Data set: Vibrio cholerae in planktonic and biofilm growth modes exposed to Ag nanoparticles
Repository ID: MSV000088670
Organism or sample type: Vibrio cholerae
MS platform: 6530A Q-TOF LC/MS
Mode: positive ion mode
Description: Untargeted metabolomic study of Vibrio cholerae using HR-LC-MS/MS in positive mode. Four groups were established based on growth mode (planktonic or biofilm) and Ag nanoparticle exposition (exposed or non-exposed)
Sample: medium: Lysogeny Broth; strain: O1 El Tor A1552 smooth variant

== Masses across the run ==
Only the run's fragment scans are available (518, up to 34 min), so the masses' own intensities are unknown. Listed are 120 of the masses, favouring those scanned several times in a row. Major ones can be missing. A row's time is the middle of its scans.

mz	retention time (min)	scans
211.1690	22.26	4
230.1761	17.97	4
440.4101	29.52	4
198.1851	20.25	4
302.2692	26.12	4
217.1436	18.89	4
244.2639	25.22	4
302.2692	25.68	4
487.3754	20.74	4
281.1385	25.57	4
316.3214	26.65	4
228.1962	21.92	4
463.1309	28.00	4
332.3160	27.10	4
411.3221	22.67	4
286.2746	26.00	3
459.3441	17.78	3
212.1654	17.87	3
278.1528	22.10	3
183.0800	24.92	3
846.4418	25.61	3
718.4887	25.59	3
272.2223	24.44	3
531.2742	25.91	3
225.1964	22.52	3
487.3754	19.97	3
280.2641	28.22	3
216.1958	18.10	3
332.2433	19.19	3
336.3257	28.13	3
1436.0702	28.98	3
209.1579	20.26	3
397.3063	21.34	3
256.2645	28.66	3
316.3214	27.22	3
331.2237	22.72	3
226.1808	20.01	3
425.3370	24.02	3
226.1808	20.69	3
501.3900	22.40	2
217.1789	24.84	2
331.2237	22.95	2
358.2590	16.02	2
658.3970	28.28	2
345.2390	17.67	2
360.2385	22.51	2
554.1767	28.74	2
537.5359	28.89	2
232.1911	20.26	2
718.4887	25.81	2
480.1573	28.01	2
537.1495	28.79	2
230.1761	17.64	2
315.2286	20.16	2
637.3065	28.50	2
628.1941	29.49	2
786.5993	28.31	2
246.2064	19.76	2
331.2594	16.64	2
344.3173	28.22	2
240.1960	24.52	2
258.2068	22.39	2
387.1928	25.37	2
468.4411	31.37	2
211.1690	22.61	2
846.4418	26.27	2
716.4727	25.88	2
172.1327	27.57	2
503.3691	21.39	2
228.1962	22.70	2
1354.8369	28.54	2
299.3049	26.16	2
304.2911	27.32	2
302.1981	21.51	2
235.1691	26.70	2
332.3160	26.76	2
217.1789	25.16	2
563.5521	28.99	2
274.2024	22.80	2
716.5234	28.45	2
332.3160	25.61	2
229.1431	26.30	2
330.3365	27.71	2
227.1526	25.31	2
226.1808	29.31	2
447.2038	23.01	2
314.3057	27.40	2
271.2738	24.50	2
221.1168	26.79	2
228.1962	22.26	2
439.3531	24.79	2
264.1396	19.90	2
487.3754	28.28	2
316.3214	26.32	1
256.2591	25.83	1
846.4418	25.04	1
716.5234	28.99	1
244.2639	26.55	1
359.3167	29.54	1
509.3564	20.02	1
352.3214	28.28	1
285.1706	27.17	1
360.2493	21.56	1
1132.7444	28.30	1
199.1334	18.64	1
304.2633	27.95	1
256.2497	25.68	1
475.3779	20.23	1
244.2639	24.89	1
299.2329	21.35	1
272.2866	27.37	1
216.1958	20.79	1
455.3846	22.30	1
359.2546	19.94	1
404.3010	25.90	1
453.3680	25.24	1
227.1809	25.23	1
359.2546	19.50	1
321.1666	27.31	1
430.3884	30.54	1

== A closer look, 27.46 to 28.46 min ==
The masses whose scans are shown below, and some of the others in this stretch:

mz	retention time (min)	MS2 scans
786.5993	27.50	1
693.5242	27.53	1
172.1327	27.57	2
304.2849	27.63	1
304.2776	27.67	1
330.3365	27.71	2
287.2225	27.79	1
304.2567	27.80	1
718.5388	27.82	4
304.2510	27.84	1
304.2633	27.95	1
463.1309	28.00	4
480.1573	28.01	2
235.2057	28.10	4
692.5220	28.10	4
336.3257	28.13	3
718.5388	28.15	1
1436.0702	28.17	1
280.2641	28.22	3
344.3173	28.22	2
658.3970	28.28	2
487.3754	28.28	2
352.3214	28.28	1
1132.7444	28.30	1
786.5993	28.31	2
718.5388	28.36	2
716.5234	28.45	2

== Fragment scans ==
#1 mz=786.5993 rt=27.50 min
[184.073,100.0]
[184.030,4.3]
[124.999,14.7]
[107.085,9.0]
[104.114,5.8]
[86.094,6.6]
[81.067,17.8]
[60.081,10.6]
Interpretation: PC 36:2, C44H84NO8P, [M+H]+; phosphatidylcholine by its class-specific fragments.
Assigned peaks: 60.081 C3H10N+ | 107.085 C8H11+ | 124.999 C2H6O4P+ | 184.073 C5H15NO4P+

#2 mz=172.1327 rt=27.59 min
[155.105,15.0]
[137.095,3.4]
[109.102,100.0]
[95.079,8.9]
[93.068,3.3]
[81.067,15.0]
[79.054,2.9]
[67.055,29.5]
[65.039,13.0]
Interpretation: The ion is C9H18NO2+. A better scan would help confirm this. Estimated probability 0.94.
Assigned peaks: 65.039 C5H5+ | 67.055 C5H7+ | 109.102 C8H13+ loss of CH5NO2 | 155.105 C9H15O2+ loss of NH3

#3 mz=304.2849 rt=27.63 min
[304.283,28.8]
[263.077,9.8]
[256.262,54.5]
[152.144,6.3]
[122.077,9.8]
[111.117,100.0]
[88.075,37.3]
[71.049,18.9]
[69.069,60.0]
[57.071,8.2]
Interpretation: [M+H]+ of C17H37NO3; a weak lead is N,N-bis(2-hydroxyethyl)tridecan-1-amine oxide, CCCCCCCCCCCCC[N+]([O-])(CCO)CCO or something close to it. A better scan would help confirm this. Estimated probability 0.50.
Assigned peaks: 69.069 C5H9+ | 71.049 C4H7O+ | 88.075 C4H10NO+ | 111.117 C8H15+ | 256.262 C16H34NO+ loss of CH4O2 | 304.283 precursor

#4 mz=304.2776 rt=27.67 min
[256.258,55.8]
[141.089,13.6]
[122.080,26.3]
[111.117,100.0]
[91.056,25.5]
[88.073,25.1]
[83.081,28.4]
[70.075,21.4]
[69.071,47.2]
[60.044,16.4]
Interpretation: By mass alone: 60.044 C2H6NO+. No confident formula. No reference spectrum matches.

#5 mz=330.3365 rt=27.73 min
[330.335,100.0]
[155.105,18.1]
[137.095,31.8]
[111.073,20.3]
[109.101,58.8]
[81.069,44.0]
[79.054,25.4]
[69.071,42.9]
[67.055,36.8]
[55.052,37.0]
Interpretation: Ion formula probably C20H44NO2+. A better scan would help confirm this.

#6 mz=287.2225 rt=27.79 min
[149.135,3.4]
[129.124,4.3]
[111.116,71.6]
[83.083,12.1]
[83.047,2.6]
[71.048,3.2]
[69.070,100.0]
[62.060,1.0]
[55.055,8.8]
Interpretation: 2,2,4-Trimethyl-1,3-pentadienol diisobutyrate, C16H30O4, [M+H]+, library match (level 2). SMILES CC(C)C(=O)OCC(C)(C)C(OC(=O)C(C)C)C(C)C.
Assigned peaks: 69.070 C5H9+ | 71.048 C4H7O+ | 111.116 C8H15+

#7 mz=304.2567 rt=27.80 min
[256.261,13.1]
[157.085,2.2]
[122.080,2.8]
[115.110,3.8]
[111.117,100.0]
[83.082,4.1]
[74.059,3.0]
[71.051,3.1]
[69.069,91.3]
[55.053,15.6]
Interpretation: By mass alone: 69.069 C5H9+. No confident formula. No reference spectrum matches.

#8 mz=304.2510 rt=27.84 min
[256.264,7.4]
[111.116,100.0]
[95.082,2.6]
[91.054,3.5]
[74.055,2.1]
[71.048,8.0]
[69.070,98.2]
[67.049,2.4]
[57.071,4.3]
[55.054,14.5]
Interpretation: Ion formula probably C16H34NO4+. Estimated probability 0.69.
Assigned peaks: 55.054 C4H7+ | 69.070 C5H9+ | 71.048 C4H7O+ | 111.116 C8H15+
Chance of each structure for C16H30O4 [M+NH4]+: 2,2,4-Trimethyl-1,3-pentadienol diisobutyrate, CC(C)C(=O)OCC(C)(C)C(OC(=O)C(C)C)C(C)C (41%) | [2,2,4-trimethyl-3-(2-methylpropanoyloxy)pentyl] butanoate, CCCC(=O)OCC(C)(C)C(OC(=O)C(C)C)C(C)C (3%) | other (56%)

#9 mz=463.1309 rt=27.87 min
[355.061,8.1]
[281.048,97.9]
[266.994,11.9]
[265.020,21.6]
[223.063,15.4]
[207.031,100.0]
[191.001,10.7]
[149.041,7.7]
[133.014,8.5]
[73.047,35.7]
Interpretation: Likely siloxane background ion. Estimated probability 0.95.

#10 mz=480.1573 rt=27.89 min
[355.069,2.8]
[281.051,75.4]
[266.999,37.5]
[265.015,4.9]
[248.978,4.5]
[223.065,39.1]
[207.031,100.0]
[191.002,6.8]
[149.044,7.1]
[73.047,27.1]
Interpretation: Likely siloxane background ion. Estimated probability 0.95.

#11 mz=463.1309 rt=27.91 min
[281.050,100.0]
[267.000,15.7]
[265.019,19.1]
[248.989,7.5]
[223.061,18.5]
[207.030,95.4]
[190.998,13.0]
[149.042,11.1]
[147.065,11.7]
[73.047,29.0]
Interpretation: Likely siloxane background ion. Estimated probability 0.95.

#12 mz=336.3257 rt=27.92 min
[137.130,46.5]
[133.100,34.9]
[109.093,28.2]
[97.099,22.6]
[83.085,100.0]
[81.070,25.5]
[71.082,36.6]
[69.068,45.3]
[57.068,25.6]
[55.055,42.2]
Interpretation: The ion is C22H42NO+. A better scan would help confirm this. Some main peaks are unassigned, so the spectrum may be mixed.

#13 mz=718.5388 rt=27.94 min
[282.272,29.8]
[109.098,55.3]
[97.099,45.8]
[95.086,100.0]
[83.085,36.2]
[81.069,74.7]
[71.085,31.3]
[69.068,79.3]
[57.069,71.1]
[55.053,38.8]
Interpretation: The ion is C39H77NO8P+. A better scan would help confirm this. Estimated probability 0.95.
Assigned peaks: 55.053 C4H7+ | 57.069 C4H9+ | 71.085 C5H11+ | 81.069 C6H9+ | 83.085 C6H11+ | 95.086 C7H11+

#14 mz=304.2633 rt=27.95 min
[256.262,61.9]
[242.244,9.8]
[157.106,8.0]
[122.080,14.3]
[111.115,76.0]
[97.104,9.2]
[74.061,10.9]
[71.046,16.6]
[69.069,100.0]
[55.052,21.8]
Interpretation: By mass alone: 69.069 C5H9+. No confident formula. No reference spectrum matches.

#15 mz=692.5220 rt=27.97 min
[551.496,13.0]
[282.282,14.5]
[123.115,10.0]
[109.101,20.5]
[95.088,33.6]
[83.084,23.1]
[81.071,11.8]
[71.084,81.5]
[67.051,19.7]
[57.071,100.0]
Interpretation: Ion formula probably C37H75NO8P+. This spectrum alone may not be enough to confirm it.

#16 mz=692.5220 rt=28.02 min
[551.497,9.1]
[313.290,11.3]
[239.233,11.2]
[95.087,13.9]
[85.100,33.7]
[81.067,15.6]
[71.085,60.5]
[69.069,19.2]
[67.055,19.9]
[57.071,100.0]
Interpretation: By mass alone: 71.085 C5H11+, 69.069 C5H9+. No confident formula. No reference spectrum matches.

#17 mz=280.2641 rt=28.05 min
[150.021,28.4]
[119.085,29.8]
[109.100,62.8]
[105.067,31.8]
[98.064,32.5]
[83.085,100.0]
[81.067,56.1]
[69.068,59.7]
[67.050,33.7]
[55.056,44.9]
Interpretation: A weak lead: FA 18:2 amide, C18H33NO, [M+H]+. Some main peaks are unassigned, so the spectrum may be mixed.

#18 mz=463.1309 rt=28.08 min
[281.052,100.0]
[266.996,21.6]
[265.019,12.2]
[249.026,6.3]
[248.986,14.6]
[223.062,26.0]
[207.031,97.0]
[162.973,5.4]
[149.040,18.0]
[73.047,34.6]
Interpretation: Likely siloxane background ion. Estimated probability 0.95.

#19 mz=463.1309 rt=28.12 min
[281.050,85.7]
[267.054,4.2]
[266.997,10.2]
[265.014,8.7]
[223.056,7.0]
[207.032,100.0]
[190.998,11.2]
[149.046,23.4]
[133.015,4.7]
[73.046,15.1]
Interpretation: Likely siloxane background ion. Estimated probability 0.95.

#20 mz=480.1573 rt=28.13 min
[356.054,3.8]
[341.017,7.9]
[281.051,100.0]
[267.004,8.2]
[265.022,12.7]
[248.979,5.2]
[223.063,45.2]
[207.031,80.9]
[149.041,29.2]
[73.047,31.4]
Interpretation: Likely siloxane background ion. Estimated probability 0.95.

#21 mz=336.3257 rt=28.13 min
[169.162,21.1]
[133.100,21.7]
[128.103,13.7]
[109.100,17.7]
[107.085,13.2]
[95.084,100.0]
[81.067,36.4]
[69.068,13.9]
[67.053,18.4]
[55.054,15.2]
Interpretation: The ion is C22H42NO+. A better scan would help confirm this. Some main peaks are unassigned, so the spectrum may be mixed.

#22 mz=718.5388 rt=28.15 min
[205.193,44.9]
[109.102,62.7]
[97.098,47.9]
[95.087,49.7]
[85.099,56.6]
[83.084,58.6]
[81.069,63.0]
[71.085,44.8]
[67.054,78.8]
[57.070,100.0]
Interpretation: phosphatidylethanolamine; PE 34:1; C39H76NO8P; [M+H]+.
Assigned peaks: 57.070 C4H9+ | 67.054 C5H7+ | 71.085 C5H11+ | 81.069 C6H9+ | 109.102 C8H13+ | 205.193 C15H25+

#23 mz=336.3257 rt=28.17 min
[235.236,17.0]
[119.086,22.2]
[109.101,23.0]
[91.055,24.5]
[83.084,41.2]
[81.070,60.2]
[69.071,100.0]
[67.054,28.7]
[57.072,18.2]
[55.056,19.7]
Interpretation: The ion is C22H42NO+. A better scan would help confirm this. Estimated probability 0.94.
Assigned peaks: 67.054 C5H7+ | 69.071 C5H9+ | 81.070 C6H9+ | 91.055 C7H7+ | 109.101 C8H13+ | 119.086 C9H11+

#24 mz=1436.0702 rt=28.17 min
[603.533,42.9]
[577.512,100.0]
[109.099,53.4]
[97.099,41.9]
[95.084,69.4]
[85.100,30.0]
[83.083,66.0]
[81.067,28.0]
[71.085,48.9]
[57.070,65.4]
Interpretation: The ion is C78H153N2O16P2+. This ion alone may not settle the call. Some main peaks are unassigned, so the spectrum may be mixed.

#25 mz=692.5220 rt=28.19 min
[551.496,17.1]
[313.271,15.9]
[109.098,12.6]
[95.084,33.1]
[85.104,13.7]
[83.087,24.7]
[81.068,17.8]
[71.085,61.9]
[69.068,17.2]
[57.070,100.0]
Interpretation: By mass alone: 71.085 C5H11+, 57.070 C4H9+. No confident formula. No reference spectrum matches.

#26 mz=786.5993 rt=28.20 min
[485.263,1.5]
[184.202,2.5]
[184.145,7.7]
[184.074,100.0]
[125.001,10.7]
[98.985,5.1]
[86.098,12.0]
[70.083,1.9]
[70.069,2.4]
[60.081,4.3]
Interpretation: Fragments are those of a phosphatidylcholine. Mass fits PC 36:2, C44H84NO8P, as [M+H]+. Sum composition; the individual chains are not resolved.
Assigned peaks: 60.081 C3H10N+

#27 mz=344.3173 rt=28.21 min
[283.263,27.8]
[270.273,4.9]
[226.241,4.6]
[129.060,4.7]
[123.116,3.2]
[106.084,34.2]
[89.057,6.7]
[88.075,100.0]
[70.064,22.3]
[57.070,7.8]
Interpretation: [M+H]+ of C20H41NO3; a weak lead is N,N-bis(2-hydroxyethyl)hexadecanamide, CCCCCCCCCCCCCCCC(=O)N(CCO)CCO or something close to it. Estimated probability 0.64.
Assigned peaks: 57.070 C4H9+ | 70.064 C4H8N+ | 88.075 C4H10NO+ | 283.263 C18H35O2+ loss of C2H7NO

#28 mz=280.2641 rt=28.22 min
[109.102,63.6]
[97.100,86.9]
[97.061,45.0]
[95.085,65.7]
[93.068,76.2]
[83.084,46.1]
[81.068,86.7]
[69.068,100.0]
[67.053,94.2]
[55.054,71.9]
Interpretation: The ion is C18H34NO+. A better scan would help confirm this.

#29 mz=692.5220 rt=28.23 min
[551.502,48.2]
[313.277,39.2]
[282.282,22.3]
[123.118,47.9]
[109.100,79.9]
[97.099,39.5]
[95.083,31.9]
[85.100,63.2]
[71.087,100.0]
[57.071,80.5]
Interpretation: phosphatidylethanolamine; PE 32:0; C37H74NO8P; [M+H]+. Only the total of carbons and double bonds is known.
Assigned peaks: 57.071 C4H9+ | 85.100 C6H13+ | 109.100 C8H13+ | 551.502 C35H67O4+

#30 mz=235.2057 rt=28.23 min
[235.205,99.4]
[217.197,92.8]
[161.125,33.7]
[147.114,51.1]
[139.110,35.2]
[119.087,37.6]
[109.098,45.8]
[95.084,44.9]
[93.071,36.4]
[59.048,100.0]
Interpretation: The ion is C16H27O+.

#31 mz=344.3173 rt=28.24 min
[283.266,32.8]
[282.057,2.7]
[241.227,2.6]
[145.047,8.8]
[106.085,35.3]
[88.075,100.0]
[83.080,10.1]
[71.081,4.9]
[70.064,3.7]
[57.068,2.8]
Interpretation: Ion formula probably C20H42NO3+. A better scan would help confirm this. Estimated probability 0.76.
Assigned peaks: 88.075 C4H10NO+ | 106.085 C4H12NO2+
Chance of each structure for C20H41NO3 [M+H]+: N,N-bis(2-hydroxyethyl)hexadecanamide, CCCCCCCCCCCCCCCC(=O)N(CCO)CCO (34%) | other (66%)

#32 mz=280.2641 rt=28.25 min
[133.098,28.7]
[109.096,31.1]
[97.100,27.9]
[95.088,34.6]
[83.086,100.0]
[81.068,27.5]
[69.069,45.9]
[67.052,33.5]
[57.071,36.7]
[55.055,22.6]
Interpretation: The ion is C18H34NO+. A better scan would help confirm this.

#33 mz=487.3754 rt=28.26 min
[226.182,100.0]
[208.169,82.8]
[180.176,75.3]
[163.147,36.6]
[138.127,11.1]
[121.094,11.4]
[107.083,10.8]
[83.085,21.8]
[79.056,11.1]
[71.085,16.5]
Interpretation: By mass alone: 163.147 C12H19+, 138.127 C9H16N+, 83.085 C6H11+, 71.085 C5H11+. No confident formula. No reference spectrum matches.

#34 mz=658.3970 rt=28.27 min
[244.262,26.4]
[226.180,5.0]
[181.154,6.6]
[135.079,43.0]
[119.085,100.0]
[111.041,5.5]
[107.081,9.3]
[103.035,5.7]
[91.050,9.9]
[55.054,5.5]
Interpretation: By mass alone: 119.085 C9H11+, 107.081 C3H11N2O2+, 55.054 C4H7+. No confident formula. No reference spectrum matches.

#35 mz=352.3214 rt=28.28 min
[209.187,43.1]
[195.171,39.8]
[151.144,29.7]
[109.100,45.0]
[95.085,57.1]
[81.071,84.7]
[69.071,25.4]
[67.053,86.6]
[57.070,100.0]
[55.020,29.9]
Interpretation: The ion is C22H42NO2+.

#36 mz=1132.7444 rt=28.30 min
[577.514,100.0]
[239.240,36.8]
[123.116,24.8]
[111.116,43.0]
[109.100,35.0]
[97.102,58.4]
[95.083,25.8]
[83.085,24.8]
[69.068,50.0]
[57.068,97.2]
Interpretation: By mass alone: 123.116 C9H15+, 111.116 C8H15+, 109.100 C8H13+, 83.085 C6H11+. No confident formula. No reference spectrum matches.

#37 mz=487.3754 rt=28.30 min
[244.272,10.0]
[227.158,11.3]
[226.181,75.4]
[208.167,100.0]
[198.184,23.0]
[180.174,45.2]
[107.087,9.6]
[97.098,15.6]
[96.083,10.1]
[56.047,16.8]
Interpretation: Ion formula probably C26H51N2O6+. A better scan would help confirm this.

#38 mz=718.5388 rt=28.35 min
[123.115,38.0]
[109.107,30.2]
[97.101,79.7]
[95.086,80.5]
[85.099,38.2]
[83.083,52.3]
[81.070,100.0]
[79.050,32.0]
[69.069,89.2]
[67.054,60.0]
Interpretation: [M+H]+ of PE 34:1, C39H76NO8P. Estimated probability 0.90.
Assigned peaks: 67.054 C5H7+ | 69.069 C5H9+ | 81.070 C6H9+ | 95.086 C7H11+ | 97.101 C7H13+

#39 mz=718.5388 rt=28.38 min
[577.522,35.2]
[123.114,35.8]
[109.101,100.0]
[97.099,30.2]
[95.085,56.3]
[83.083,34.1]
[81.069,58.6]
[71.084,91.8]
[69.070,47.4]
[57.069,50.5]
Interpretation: C39H77NO8P+; most likely C39H76NO8P as [M+H]+. No structure assigned. Estimated probability 0.91. Likely class: Glycerophospholipids. A better scan would help confirm this.
Assigned peaks: 57.069 C4H9+ | 69.070 C5H9+ | 81.069 C6H9+ | 95.085 C7H11+ | 109.101 C8H13+

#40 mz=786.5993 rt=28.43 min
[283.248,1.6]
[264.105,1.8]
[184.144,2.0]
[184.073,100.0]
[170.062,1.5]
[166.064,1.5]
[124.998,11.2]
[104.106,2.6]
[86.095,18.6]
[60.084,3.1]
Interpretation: Level 3: PC 36:2 | C44H84NO8P | [M+H]+. Sum composition; the individual chains are not resolved.
Assigned peaks: 184.073 C5H15NO4P+

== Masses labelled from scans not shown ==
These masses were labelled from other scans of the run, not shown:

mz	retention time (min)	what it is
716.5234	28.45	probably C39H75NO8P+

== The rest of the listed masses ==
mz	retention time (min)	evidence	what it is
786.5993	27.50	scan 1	PC 36:2, C44H84NO8P [M+H]+
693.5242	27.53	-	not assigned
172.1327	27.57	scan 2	probably C9H18NO2+
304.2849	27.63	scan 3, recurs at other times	tentatively N,N-bis(2-hydroxyethyl)tridecan-1-amine oxide or an isomer, C17H37NO3 [M+H]+, usually a lab contaminant (perhaps background, or a peak's tail)
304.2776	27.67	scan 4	not assigned
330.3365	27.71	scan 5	tentatively C20H44NO2+
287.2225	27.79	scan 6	putatively 2,2,4-Trimethyl-1,3-pentadienol diisobutyrate, C16H30O4 [M+H]+, usually a lab contaminant
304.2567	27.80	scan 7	not assigned
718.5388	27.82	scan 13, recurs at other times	probably C39H77NO8P+ (perhaps background, or a peak's tail)
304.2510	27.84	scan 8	tentatively C16H34NO4+
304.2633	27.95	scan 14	not assigned
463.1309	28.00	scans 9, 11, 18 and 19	probably a siloxane background ion
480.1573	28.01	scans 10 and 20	probably a siloxane background ion
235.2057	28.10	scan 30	probably C16H27O+
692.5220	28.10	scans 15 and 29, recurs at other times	PE 32:0, C37H74NO8P [M+H]+ (perhaps background, or a peak's tail)
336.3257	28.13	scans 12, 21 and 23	probably C22H42NO+ (the spectrum may be mixed)
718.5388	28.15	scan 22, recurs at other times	PE 34:1, C39H76NO8P [M+H]+ (perhaps background, or a peak's tail)
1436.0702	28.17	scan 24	probably C78H153N2O16P2+ (the spectrum may be mixed)
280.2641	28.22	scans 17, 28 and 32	tentatively FA 18:2 amide, C18H33NO [M+H]+ (the spectrum may be mixed)
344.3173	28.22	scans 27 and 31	tentatively N,N-bis(2-hydroxyethyl)hexadecanamide or an isomer, C20H41NO3 [M+H]+, usually a lab contaminant
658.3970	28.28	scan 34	not assigned
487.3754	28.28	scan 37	tentatively C26H51N2O6+
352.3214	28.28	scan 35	probably C22H42NO2+
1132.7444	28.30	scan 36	not assigned
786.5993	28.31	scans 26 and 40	PC 36:2, C44H84NO8P [M+H]+
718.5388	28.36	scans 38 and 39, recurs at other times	PE 34:1, C39H76NO8P [M+H]+ (perhaps background, or a peak's tail)